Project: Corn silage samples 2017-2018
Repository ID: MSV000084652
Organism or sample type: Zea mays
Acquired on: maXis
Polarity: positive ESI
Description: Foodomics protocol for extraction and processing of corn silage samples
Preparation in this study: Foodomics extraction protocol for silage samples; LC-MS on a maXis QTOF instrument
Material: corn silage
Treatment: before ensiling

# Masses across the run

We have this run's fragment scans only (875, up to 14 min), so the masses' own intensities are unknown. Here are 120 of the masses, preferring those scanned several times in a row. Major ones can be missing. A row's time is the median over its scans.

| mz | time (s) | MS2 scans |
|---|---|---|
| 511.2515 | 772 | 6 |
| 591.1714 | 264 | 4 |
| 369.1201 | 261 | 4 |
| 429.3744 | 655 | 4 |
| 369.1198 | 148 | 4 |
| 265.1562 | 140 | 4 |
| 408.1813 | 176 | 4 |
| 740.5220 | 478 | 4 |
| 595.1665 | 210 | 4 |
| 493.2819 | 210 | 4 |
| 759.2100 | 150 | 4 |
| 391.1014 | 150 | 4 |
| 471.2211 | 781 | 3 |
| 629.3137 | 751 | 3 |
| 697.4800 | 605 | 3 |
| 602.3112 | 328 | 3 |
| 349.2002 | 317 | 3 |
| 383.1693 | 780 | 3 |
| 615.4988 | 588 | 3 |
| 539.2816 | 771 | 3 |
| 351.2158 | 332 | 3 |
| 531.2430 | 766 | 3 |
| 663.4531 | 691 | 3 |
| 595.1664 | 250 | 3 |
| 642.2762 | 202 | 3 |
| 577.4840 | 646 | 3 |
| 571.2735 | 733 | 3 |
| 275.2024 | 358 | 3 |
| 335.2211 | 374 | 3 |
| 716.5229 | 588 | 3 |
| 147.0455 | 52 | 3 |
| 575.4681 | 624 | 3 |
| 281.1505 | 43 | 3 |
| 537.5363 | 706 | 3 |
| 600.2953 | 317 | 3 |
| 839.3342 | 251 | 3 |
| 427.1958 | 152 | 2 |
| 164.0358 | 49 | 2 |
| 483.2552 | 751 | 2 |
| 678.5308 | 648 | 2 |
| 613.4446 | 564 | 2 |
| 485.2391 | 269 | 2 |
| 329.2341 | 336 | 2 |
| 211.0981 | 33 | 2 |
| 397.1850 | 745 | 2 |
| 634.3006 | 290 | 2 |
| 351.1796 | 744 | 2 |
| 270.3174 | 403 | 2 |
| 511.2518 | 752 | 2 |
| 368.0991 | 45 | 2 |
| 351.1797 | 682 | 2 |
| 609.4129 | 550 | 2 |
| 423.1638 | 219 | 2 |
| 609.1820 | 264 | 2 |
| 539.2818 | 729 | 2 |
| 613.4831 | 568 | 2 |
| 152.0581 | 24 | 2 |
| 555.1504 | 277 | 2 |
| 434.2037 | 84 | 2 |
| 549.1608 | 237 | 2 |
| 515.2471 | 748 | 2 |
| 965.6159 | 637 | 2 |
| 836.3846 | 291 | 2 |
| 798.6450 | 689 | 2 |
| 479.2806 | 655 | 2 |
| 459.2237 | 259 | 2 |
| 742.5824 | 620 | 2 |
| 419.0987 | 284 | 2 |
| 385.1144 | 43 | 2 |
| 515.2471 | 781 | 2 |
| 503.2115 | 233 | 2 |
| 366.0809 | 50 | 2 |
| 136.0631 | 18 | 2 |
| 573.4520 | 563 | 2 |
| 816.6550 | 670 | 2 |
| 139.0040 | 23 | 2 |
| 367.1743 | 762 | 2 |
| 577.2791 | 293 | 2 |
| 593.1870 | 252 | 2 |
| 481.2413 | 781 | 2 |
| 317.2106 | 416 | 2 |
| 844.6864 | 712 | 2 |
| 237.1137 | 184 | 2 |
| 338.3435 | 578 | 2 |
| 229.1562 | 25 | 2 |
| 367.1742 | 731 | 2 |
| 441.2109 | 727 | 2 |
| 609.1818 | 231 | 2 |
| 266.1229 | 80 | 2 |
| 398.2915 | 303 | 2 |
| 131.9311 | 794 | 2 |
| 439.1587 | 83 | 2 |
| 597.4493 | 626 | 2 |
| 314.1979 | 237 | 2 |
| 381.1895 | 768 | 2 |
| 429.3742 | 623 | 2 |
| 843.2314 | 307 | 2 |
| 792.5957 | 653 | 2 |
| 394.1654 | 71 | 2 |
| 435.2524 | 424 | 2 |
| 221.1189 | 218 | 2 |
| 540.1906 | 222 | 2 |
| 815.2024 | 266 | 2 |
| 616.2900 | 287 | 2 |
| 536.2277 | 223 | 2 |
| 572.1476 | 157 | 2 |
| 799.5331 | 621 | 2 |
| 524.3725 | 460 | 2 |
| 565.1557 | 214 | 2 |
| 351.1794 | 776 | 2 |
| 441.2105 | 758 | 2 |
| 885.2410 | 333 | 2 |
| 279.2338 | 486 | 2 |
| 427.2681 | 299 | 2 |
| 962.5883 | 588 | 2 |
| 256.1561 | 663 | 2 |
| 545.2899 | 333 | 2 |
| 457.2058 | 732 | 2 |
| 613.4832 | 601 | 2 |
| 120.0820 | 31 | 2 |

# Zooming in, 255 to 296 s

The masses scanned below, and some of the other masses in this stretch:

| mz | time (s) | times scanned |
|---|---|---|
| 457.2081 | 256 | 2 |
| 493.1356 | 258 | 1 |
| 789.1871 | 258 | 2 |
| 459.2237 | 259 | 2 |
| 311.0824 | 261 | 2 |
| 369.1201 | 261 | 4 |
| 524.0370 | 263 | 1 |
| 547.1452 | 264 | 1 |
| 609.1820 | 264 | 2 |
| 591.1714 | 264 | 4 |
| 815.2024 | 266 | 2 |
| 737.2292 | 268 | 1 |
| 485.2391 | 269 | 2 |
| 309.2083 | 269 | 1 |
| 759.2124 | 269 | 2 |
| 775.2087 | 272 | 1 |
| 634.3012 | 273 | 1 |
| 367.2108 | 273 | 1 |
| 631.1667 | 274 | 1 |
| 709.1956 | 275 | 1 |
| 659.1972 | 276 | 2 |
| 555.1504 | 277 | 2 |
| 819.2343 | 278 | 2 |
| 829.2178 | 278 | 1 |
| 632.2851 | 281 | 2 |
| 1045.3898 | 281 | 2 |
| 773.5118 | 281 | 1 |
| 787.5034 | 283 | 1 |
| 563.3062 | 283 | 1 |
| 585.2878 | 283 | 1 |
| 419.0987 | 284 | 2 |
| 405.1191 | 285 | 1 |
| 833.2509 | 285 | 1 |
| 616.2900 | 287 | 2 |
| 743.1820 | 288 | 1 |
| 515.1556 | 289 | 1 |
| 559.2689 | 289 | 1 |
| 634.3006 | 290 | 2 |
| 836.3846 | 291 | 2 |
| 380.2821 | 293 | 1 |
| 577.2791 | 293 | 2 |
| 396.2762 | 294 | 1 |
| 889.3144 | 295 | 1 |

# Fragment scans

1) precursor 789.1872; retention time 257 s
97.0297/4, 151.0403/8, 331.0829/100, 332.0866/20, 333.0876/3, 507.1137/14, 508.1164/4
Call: Likely formula C36H36O20 ([M+H]+, ion C36H37O20+).
Annotated peaks: 331.0829: C17H15O7+ | 151.0403: C8H7O3+ | 97.0297: C5H5O2+

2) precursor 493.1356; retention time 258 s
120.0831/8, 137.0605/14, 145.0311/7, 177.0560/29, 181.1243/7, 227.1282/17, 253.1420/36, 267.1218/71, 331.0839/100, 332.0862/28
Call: Ion formula probably C23H25O12+.
Annotated peaks: 331.0839: C17H15O7+ (loss of C6H10O5) | 267.1218: C21H15+ | 227.1282: C12H19O4+ | 181.1243: C11H17O2+ | 177.0560: C10H9O3+ | 145.0311: C9H5O2+ | 137.0605: C8H9O2+

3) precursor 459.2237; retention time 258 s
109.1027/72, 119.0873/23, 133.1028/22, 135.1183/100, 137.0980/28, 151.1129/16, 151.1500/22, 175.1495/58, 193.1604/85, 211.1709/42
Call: [M+H]+ of C22H34O10; a weak lead is CC1=CC(=O)CC(C)(C)C1CCC(C)OC1OC(COC(=O)CC(=O)O)C(O)C(O)C1O or something close to it. Likely class: Fatty Acyls.
Annotated peaks: 211.1709: C13H23O2+ | 193.1604: C13H21O+ | 175.1495: C13H19+ | 151.1500: C11H19+ | 151.1129: C10H15O+ | 137.0980: C9H13O+ | 135.1183: C10H15+ | 133.1028: C10H13+ | 119.0873: C9H11+ | 109.1027: C8H13+

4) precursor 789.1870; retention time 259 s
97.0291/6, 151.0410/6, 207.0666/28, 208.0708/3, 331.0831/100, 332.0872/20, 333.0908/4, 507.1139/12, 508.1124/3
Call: Likely formula C36H36O20 ([M+H]+, ion C36H37O20+).
Annotated peaks: 331.0831: C17H15O7+ | 207.0666: C11H11O4+ | 151.0410: C8H7O3+ | 97.0291: C5H5O2+

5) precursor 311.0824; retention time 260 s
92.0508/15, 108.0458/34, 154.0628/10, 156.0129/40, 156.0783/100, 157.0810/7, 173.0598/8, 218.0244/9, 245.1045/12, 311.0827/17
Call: [M+H]+ of C12H14N4O4S, probably Sulfadimethoxine, COc1cc(NS(=O)(=O)c2ccc(N)cc2)nc(OC)n1. Likely class: Benzene and substituted derivatives.
Annotated peaks: 311.0827: C12H15N4O4S+ (precursor) | 245.1045: C12H13N4O2+ (loss of H2O2S) | 218.0244: C6H8N3O4S+ (piece *S(=O)(=O)Nc1cc(OC)nc(OC)n1) | 156.0783: C6H10N3O2+ (piece *Nc1cc(OC)nc(OC)n1) | 156.0129: C6H6NO2S+ (piece *S(=O)(=O)c1ccc(N)cc1) | 154.0628: C6H8N3O2+ (piece *Nc1cc(OC)nc(OC)n1) | 108.0458: C6H6NO+ | 92.0508: C6H6N+ (piece *c1ccc(N)cc1)
Ranked candidates for C12H14N4O4S [M+H]+: 79% Sulfadimethoxine, COc1cc(NS(=O)(=O)c2ccc(N)cc2)nc(OC)n1 | 9% sulphamoprine, COc1cc(OC)nc(NS(=O)(=O)c2ccc(N)cc2)n1 | 5% Sulfadoxine, COc1ncnc(NS(=O)(=O)c2ccc(N)cc2)c1OC | 7% other

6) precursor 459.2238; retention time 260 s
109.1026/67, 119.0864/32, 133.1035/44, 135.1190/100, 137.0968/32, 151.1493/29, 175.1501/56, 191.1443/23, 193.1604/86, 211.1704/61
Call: [M+H]+ of C22H34O10; a weak lead is CC1=CC(=O)CC(C)(C)C1CCC(C)OC1OC(COC(=O)CC(=O)O)C(O)C(O)C1O or something close to it. Likely class: Fatty Acyls.
Annotated peaks: 211.1704: C13H23O2+ | 193.1604: C13H21O+ | 191.1443: C13H19O+ | 175.1501: C13H19+ | 151.1493: C11H19+ | 137.0968: C9H13O+ | 135.1190: C10H15+ | 133.1035: C10H13+ | 119.0864: C9H11+ | 109.1026: C8H13+

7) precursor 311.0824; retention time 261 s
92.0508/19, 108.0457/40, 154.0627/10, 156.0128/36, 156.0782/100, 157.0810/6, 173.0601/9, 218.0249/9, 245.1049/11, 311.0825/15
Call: [M+H]+ of C12H14N4O4S, probably Sulfadimethoxine, COc1cc(NS(=O)(=O)c2ccc(N)cc2)nc(OC)n1. Likely class: Benzene and substituted derivatives.
Annotated peaks: 311.0825: C12H15N4O4S+ (precursor) | 245.1049: C12H13N4O2+ (loss of H2O2S) | 218.0249: C6H8N3O4S+ (piece *S(=O)(=O)Nc1cc(OC)nc(OC)n1) | 156.0782: C6H10N3O2+ (piece *Nc1cc(OC)nc(OC)n1) | 156.0128: C6H6NO2S+ (piece *S(=O)(=O)c1ccc(N)cc1) | 154.0627: C6H8N3O2+ (piece *Nc1cc(OC)nc(OC)n1) | 108.0457: C6H6NO+ | 92.0508: C6H6N+ (piece *c1ccc(N)cc1)
Ranked candidates for C12H14N4O4S [M+H]+: 79% Sulfadimethoxine, COc1cc(NS(=O)(=O)c2ccc(N)cc2)nc(OC)n1 | 9% sulphamoprine, COc1cc(OC)nc(NS(=O)(=O)c2ccc(N)cc2)n1 | 5% Sulfadoxine, COc1ncnc(NS(=O)(=O)c2ccc(N)cc2)c1OC | 7% other

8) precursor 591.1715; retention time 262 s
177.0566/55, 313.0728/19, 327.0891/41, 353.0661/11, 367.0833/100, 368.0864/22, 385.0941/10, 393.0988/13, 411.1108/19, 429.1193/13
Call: Likely formula C28H30O14 ([M+H]+, ion C28H31O14+). Likely class: Flavonoids. This scan alone may not settle the call.
Annotated peaks: 429.1193: C22H21O9+ (loss of C6H10O5) | 411.1108: C22H19O8+ (loss of C6H12O6) | 393.0988: C22H17O7+ (loss of C6H14O7) | 385.0941: C20H17O8+ | 367.0833: C20H15O7+ | 353.0661: C19H13O7+ | 327.0891: C18H15O6+ | 313.0728: C17H13O6+ | 177.0566: C10H9O3+
Ranked candidates for C28H30O14 [M+H]+: 11% COc1cc(-c2cc(=O)c3c(O)c(C4OC(C)C(O)C(=O)C4OC4OC(C)C(O)C(O)C4O)c(O)cc3o2)ccc1O (in silico) | 89% other

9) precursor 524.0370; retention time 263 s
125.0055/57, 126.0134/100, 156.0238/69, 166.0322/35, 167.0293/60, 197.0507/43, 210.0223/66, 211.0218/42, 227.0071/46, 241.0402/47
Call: [M+H]+, C19H17N5O7S3, CON=C(C(=O)NC1C(=O)N2C(C(=O)O)=C(CSC(=O)c3ccco3)CSC12)c1csc(N)n1, Ceftiofur [level 2]. Compound class: Organoheterocyclic compounds > Lactams.
Annotated peaks: 167.0293: C7H7N2OS+ | 156.0238: C5H6N3OS+ (piece *C(=NOC)c1csc(N)n1) | 126.0134: C4H4N3S+

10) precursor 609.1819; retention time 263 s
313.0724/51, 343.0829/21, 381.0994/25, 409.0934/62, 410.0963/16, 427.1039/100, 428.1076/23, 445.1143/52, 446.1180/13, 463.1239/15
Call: Likely formula C28H32O15 ([M+H]+, ion C28H33O15+).
Annotated peaks: 445.1143: C22H21O10+ (loss of C6H12O5) | 427.1039: C22H19O9+ (loss of C6H14O6) | 381.0994: C21H17O7+ | 343.0829: C18H15O7+ | 313.0724: C17H13O6+

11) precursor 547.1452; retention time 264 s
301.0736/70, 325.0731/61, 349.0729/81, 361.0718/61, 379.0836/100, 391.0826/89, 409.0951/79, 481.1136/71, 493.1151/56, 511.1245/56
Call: Likely formula C26H26O13 ([M+H]+, ion C26H27O13+). Likely class: Flavonoids.
Annotated peaks: 511.1245: C26H23O11+ (loss of 2 H2O) | 493.1151: C26H21O10+ (loss of 3 H2O) | 481.1136: C25H21O10+ | 409.0951: C22H17O8+ (loss of C4H10O5) | 379.0836: C21H15O7+ (loss of C5H12O6) | 349.0729: C20H13O6+ (loss of C6H14O7) | 325.0731: C18H13O6+ | 301.0736: C16H13O6+
Ranked candidates for C26H28O14 [M+H-H2O]+: 10% Schaftoside, O=c1cc(-c2ccc(O)cc2)oc2c(C3OCC(O)C(O)C3O)c(O)c(C3OC(CO)C(O)C(O)C3O)c(O)c12 | 6% Isoschaftoside, O=c1cc(-c2ccc(O)cc2)oc2c(C3OC(CO)C(O)C(O)C3O)c(O)c(C3OCC(O)C(O)C3O)c(O)c12 | 84% other

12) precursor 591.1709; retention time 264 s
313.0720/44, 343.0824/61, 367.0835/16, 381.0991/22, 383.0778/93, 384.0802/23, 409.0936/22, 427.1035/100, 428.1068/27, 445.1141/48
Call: Elutes with scan 10, and together they fit one molecule, C28H32O15, as [M+H]+ there and [M+H-H2O]+ here. The ion is then C28H31O14+.
Annotated peaks: 445.1141: C22H21O10+ (loss of C6H10O4) | 427.1035: C22H19O9+ (loss of C6H12O5) | 409.0936: C22H17O8+ (loss of C6H14O6) | 383.0778: C20H15O8+ | 381.0991: C21H17O7+ | 367.0835: C20H15O7+ | 343.0824: C18H15O7+ | 313.0720: C17H13O6+

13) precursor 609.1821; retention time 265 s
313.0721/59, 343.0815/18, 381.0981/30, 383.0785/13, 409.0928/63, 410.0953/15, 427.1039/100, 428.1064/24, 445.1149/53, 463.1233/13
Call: [M+H]+ of C28H32O15; a weak lead is COc1cc2oc(-c3ccc(O)c(O)c3)cc(=O)c2c(O)c1C1OC(CO)C(O)C(O)C1OC1OC(C)C(O)C(O)C1O or something close to it. Likely class: Flavonoids.
Annotated peaks: 445.1149: C22H21O10+ (loss of C6H12O5) | 427.1039: C22H19O9+ (loss of C6H14O6) | 383.0785: C20H15O8+ | 381.0981: C21H17O7+ | 313.0721: C17H13O6+

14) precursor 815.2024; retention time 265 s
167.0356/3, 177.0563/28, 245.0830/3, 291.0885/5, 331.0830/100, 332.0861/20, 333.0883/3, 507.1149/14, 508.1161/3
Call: COc1cc(-c2cc(=O)c3c(O)cc(OC4OC(C(=O)O)C(O)C(O)C4OC4OC(COC(=O)C=Cc5ccc(O)cc5)C(O)C(O)C4O)cc3o2)cc(OC)c1O or a close isomer (C38H38O20, [M+H]+). Likely class: Flavonoids.
Annotated peaks: 507.1149: C23H23O13+ | 331.0830: C17H15O7+ | 291.0885: C15H15O6+ | 177.0563: C10H9O3+

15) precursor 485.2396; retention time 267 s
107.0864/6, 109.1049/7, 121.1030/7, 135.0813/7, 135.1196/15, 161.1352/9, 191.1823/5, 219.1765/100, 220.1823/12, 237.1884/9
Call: Likely formula C24H36O10 ([M+H]+, ion C24H37O10+). Likely class: Prenol lipids.
Annotated peaks: 237.1884: C15H25O2+ | 219.1765: C15H23O+ | 191.1823: C14H23+ | 161.1352: C12H17+ | 135.1196: C10H15+ | 135.0813: C9H11O+ | 121.1030: C9H13+ | 107.0864: C8H11+

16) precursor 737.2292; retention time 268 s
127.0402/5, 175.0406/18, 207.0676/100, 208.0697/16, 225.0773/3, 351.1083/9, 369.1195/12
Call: Likely formula C34H42O19 ([M+H-H2O]+, ion C34H41O18+). Likely class: Cinnamic acids and derivatives.
Annotated peaks: 369.1195: C17H21O9+ | 207.0676: C11H11O4+ | 175.0406: C10H7O3+ | 127.0402: C6H7O3+
Ranked candidates for C34H42O19 [M+H-H2O]+: 6% 1,2-Disinapoylgentiobiose, COc1cc(C=CC(=O)OC2OC(COC3OC(CO)C(O)C(O)C3O)C(O)C(O)C2OC(=O)C=Cc2cc(OC)c(O)c(OC)c2)cc(OC)c1O | 6% 3',6-Disinapoylsucrose, COc1cc(C=CC(=O)OCC2OC(OC3(CO)OC(CO)C(O)C3OC(=O)C=Cc3cc(OC)c(O)c(OC)c3)C(O)C(O)C2O)cc(OC)c1O | 3% COc1cc(C=CC(=O)OCC2OC(CO)(OC3OC(CO)C(O)C(OC(=O)C=Cc4cc(OC)c(O)c(OC)c4)C3O)C(O)C2O)cc(OC)c1O | 85% other

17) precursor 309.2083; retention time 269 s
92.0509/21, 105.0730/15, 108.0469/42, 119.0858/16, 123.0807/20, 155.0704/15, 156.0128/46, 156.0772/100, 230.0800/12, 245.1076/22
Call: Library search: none. No formula scored well. Fragments with one fitting formula: 92.0509 C6H6N+.

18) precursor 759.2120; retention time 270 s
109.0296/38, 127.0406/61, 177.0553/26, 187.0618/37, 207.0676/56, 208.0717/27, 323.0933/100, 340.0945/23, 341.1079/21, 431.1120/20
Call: Ion formula probably C34H40NaO18+. Another ion of the same compound would help confirm this.
Annotated peaks: 431.1120: C23H20NaO7+ | 207.0676: C11H11O4+ | 187.0618: C8H11O5+ | 127.0406: C6H7O3+ | 109.0296: C6H5O2+

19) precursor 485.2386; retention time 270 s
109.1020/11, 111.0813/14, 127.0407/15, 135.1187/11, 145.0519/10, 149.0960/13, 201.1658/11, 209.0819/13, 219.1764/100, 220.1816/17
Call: Likely formula C24H36O10 ([M+H]+, ion C24H37O10+). Likely class: Prenol lipids. This scan alone may not settle the call.
Annotated peaks: 219.1764: C15H23O+ | 209.0819: C11H13O4+ | 201.1658: C15H21+ | 145.0519: C6H9O4+ | 135.1187: C10H15+ | 127.0407: C6H7O3+ | 111.0813: C7H11O+ | 109.1020: C8H13+

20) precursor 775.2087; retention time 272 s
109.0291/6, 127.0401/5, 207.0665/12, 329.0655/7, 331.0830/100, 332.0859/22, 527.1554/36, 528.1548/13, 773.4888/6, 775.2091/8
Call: Likely COc1cc(C(O)C(CO)Oc2c(OC)cc(-c3cc(=O)c4c(O)cc(OC5OC(COC(=O)CC(=O)O)C(O)C(O)C5O)cc4o3)cc2OC)ccc1O or a close isomer (C36H38O19, [M+H]+). This scan alone may not settle the call.
Annotated peaks: 775.2091: C36H39O19+ (precursor) | 331.0830: C17H15O7+ | 207.0665: C11H11O4+ | 127.0401: C6H7O3+ | 109.0291: C6H5O2+
Ranked candidates for C36H38O19 [M+H]+: 35% COc1cc(C(O)C(CO)Oc2c(OC)cc(-c3cc(=O)c4c(O)cc(OC5OC(COC(=O)CC(=O)O)C(O)C(O)C5O)cc4o3)cc2OC)ccc1O | 65% other

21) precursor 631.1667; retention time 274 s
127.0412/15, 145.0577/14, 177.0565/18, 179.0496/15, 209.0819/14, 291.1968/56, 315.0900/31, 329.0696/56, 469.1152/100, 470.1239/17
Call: Ion formula probably C28H32NaO15+.
Annotated peaks: 469.1152: C22H22NaO10+ (loss of C6H10O5) | 177.0565: C10H9O3+ | 127.0412: C6H7O3+

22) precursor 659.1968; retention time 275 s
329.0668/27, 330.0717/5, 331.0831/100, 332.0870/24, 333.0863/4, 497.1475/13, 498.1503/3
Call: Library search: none. Candidate ion formulas, none certain: C27H35N2O17+ 0.09. Mass differences fit C6H10O5 to 497.1475.

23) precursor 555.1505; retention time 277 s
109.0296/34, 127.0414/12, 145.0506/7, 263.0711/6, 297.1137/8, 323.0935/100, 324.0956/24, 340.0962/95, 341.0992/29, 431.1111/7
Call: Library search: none. Candidate ion formulas, none certain: C26H28NaO12+ 0.32; C21H32O15P+ 0.11.

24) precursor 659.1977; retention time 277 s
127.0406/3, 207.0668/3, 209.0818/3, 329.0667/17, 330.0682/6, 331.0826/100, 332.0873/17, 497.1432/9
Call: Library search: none. Candidate ion formulas, none certain: C30H36NaO15+ 0.22.

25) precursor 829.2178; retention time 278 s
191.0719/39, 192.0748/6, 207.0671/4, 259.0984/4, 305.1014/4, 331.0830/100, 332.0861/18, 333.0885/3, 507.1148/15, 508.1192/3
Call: Likely formula C39H40O20 ([M+H]+, ion C39H41O20+). Likely class: Flavonoids.
Annotated peaks: 507.1148: C23H23O13+ | 331.0830: C17H15O7+ | 305.1014: C23H13O+ | 191.0719: C11H11O3+

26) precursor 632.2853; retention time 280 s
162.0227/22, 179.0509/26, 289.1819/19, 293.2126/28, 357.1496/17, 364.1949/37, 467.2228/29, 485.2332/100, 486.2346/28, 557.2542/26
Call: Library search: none. No formula scored well. Mass differences fit C2H5NO2 to 557.2542.

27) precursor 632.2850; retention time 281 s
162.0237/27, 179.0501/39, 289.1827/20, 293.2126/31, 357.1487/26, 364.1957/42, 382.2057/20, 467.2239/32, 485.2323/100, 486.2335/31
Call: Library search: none. No formula scored well.

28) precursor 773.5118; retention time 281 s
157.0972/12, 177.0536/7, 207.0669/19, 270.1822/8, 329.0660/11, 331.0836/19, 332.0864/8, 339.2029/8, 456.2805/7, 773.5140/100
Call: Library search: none. No formula scored well.

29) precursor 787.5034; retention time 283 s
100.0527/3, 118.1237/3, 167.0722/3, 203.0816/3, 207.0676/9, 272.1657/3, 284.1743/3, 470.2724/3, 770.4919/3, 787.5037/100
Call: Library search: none. No formula scored well. Fragments with one fitting formula: 118.1237 C6H16NO+.

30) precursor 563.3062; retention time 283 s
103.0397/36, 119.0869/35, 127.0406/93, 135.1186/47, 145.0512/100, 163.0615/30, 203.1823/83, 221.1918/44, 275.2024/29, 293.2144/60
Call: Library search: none. Candidate ion formulas, none certain: C31H47O7S+ 0.15. Fragments with one fitting formula: 135.1186 C10H15+, 119.0869 C9H11+, 103.0397 C4H7O3+.

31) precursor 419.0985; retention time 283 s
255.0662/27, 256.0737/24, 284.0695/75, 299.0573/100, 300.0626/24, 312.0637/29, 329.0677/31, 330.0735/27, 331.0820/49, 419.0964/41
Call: The ion is C20H19O10+.
Annotated peaks: 331.0820: C17H15O7+ (loss of C3H4O3) | 329.0677: C17H13O7+ (loss of C3H6O3) | 299.0573: C16H11O6+ (loss of C4H8O4) | 255.0662: C15H11O4+ (loss of C5H8O6)

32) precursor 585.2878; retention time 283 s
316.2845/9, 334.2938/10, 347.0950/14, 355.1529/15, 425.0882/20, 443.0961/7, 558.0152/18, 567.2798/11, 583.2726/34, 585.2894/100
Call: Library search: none. No formula scored well. Mass differences fit H2O to 567.2798.

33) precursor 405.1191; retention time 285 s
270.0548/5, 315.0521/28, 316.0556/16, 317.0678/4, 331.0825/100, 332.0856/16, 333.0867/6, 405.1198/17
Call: Likely formula C20H20O9 ([M+H]+, ion C20H21O9+). Likely class: Flavonoids.
Annotated peaks: 405.1198: C20H21O9+ (precursor) | 331.0825: C17H15O7+ (loss of C3H6O2) | 315.0521: C16H11O7+ (loss of C4H10O2)

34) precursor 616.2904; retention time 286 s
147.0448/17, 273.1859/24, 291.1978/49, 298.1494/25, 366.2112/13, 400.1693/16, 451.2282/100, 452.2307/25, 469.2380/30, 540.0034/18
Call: Ion formula probably C28H46N3O10S+.
Annotated peaks: 400.1693: C15H30NO9S+ | 291.1978: C18H27O3+ | 147.0448: C9H7O2+

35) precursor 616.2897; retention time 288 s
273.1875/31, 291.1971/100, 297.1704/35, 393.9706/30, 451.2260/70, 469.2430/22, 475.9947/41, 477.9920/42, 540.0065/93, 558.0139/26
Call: Ion formula probably C28H46N3O10S+. This scan alone may not settle the call.
Annotated peaks: 469.2430: C23H37N2O6S+ (loss of C5H9NO4) | 451.2260: C26H31N2O5+ | 273.1875: C18H25O2+

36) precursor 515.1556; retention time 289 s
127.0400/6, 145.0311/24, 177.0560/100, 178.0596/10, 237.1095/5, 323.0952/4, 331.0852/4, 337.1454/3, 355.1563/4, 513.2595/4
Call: Ion formula probably C26H27O11+.
Annotated peaks: 355.1563: C21H23O5+ (loss of C5H4O6) | 323.0952: C19H15O5+ (loss of C7H12O6) | 177.0560: C10H9O3+ | 145.0311: C9H5O2+ | 127.0400: C6H7O3+
Ranked candidates for C26H28O12 [M+H-H2O]+: 9% COc1cc(C=CC(=O)OC2C(O)C(O)C(O)C(OC(=O)C=Cc3ccc(O)c(OC)c3)C2O)ccc1O | 6% COc1cc(C=CC(=O)OC2C(O)C(O)C(OC(=O)C=Cc3ccc(O)c(OC)c3)C(O)C2O)ccc1O | 85% other

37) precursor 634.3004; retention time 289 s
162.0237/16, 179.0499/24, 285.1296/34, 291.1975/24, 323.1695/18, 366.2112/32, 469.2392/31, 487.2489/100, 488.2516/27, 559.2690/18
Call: Likely formula C28H47N3O11S ([M+H]+, ion C28H48N3O11S+).
Annotated peaks: 291.1975: C18H27O3+ | 162.0237: C5H8NO3S+
Ranked candidates for C28H47N3O11S [M+H]+: 15% CCCCCC(O)C=CC1C(SCC(NC(=O)CCC(N)C(=O)O)C(=O)NCC(=O)O)CC(O)C1CC(O)CCC(=O)O (in silico) | 85% other

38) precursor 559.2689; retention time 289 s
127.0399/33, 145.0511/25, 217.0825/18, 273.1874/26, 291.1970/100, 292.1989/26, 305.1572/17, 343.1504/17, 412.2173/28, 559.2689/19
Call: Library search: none. Candidate ion formulas, none certain: C29H39N2O9+ 0.22.

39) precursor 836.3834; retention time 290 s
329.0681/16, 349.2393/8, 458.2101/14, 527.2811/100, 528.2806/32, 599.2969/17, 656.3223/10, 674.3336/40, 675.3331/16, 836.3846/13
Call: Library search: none. No formula scored well. Mass differences fit C6H10O5 to 674.3336, C6H12O6 to 656.3223.

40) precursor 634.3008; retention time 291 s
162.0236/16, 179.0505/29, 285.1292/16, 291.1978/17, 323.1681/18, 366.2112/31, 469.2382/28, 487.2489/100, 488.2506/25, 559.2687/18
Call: Likely formula C28H47N3O11S ([M+H]+, ion C28H48N3O11S+). This scan alone may not settle the call.
Annotated peaks: 291.1978: C18H27O3+ | 162.0236: C5H8NO3S+
Ranked candidates for C28H47N3O11S [M+H]+: 11% CCCCCC(O)C=CC1C(SCC(NC(=O)CCC(N)C(=O)O)C(=O)NCC(=O)O)CC(O)C1CC(O)CCC(=O)O (in silico) | 89% other

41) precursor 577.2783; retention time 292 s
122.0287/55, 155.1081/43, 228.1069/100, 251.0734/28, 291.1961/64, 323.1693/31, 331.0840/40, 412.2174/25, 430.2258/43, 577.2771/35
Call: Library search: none. Candidate ion formulas, none certain: C33H41N2O5S+ 0.11.

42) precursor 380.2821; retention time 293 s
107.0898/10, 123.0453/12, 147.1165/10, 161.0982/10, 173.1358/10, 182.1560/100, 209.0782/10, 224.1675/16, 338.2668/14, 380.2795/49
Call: Ion formula probably C22H38NO4+.
Annotated peaks: 380.2795: C22H38NO4+ (precursor) | 224.1675: C13H22NO2+ (loss of C9H16O2) | 182.1560: C11H20NO+ (loss of C11H18O3) | 173.1358: C13H17+ | 161.0982: C11H13O+ | 123.0453: C7H7O2+

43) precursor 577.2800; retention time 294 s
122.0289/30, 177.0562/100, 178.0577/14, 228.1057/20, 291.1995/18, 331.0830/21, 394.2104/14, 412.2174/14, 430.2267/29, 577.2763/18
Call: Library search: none. No formula scored well.

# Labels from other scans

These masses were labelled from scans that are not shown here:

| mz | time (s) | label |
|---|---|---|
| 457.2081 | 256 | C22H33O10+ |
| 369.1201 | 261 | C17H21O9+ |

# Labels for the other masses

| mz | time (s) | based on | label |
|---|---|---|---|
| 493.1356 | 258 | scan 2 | tentatively C23H25O12+ |
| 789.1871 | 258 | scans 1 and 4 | probably C36H36O20 [M+H]+ |
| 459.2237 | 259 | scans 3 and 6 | tentatively CC1=CC(=O)CC(C)(C)C1CCC(C)OC1OC(COC(=O)CC(=O)O)C(O)C(O)C1O or an isomer, C22H34O10 [M+H]+ |
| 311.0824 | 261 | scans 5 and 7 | likely Sulfadimethoxine, C12H14N4O4S [M+H]+, often an added standard |
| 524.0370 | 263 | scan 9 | putatively Ceftiofur, C19H17N5O7S3 [M+H]+ |
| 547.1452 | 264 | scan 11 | probably C26H26O13 [M+H]+ |
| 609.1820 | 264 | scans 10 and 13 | tentatively COc1cc2oc(-c3ccc(O)c(O)c3)cc(=O)c2c(O)c1C1OC(CO)C(O)C(O)C1OC1OC(C)C(O)C(O)C1O or an isomer, C28H32O15 [M+H]+ |
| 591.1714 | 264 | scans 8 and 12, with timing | probably [M+H-H2O]+ of the molecule that gives 609.1820 (C28H32O15) |
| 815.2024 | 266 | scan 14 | COc1cc(-c2cc(=O)c3c(O)cc(OC4OC(C(=O)O)C(O)C(O)C4OC4OC(COC(=O)C=Cc5ccc(O)cc5)C(O)C(O)C4O)cc3o2)cc(OC)c1O or an isomer, C38H38O20 [M+H]+ |
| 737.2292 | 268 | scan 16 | probably C34H42O19 [M+H-H2O]+ |
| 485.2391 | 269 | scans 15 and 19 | probably C24H36O10 [M+H]+ |
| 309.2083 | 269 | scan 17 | no label |
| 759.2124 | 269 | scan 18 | tentatively C34H40NaO18+ |
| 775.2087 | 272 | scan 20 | likely COc1cc(C(O)C(CO)Oc2c(OC)cc(-c3cc(=O)c4c(O)cc(OC5OC(COC(=O)CC(=O)O)C(O)C(O)C5O)cc4o3)cc2OC)ccc1O or an isomer, C36H38O19 [M+H]+ |
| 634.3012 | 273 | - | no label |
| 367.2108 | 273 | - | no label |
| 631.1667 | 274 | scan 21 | tentatively C28H32NaO15+ |
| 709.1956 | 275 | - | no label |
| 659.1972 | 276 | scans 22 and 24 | no label |
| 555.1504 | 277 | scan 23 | no label |
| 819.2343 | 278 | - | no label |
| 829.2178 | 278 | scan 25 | probably C39H40O20 [M+H]+ |
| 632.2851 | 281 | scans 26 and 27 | no label |
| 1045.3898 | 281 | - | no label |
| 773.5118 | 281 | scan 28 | no label |
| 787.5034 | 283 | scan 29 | no label |
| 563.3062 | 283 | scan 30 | no label |
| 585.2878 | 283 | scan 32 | no label |
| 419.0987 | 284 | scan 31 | C20H19O10+ |
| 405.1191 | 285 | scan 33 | probably C20H20O9 [M+H]+ |
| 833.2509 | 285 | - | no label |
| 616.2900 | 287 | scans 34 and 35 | tentatively C28H46N3O10S+ |
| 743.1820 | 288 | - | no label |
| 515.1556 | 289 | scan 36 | tentatively C26H27O11+ |
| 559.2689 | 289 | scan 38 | no label |
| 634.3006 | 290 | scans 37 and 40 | probably C28H47N3O11S [M+H]+ |
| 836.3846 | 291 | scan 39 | no label |
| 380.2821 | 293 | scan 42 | tentatively C22H38NO4+ |
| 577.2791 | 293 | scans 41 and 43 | no label |
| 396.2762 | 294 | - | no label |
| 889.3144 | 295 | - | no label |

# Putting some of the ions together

- At 264 s, 2 masses probably come from one molecule, tentatively COc1cc2oc(-c3ccc(O)c(O)c3)cc(=O)c2c(O)c1C1OC(CO)C(O)C(O)C1OC1OC(C)C(O)C(O)C1O or an isomer (C28H32O15): 609.1820 [M+H]+ and 591.1714 [M+H-H2O]+.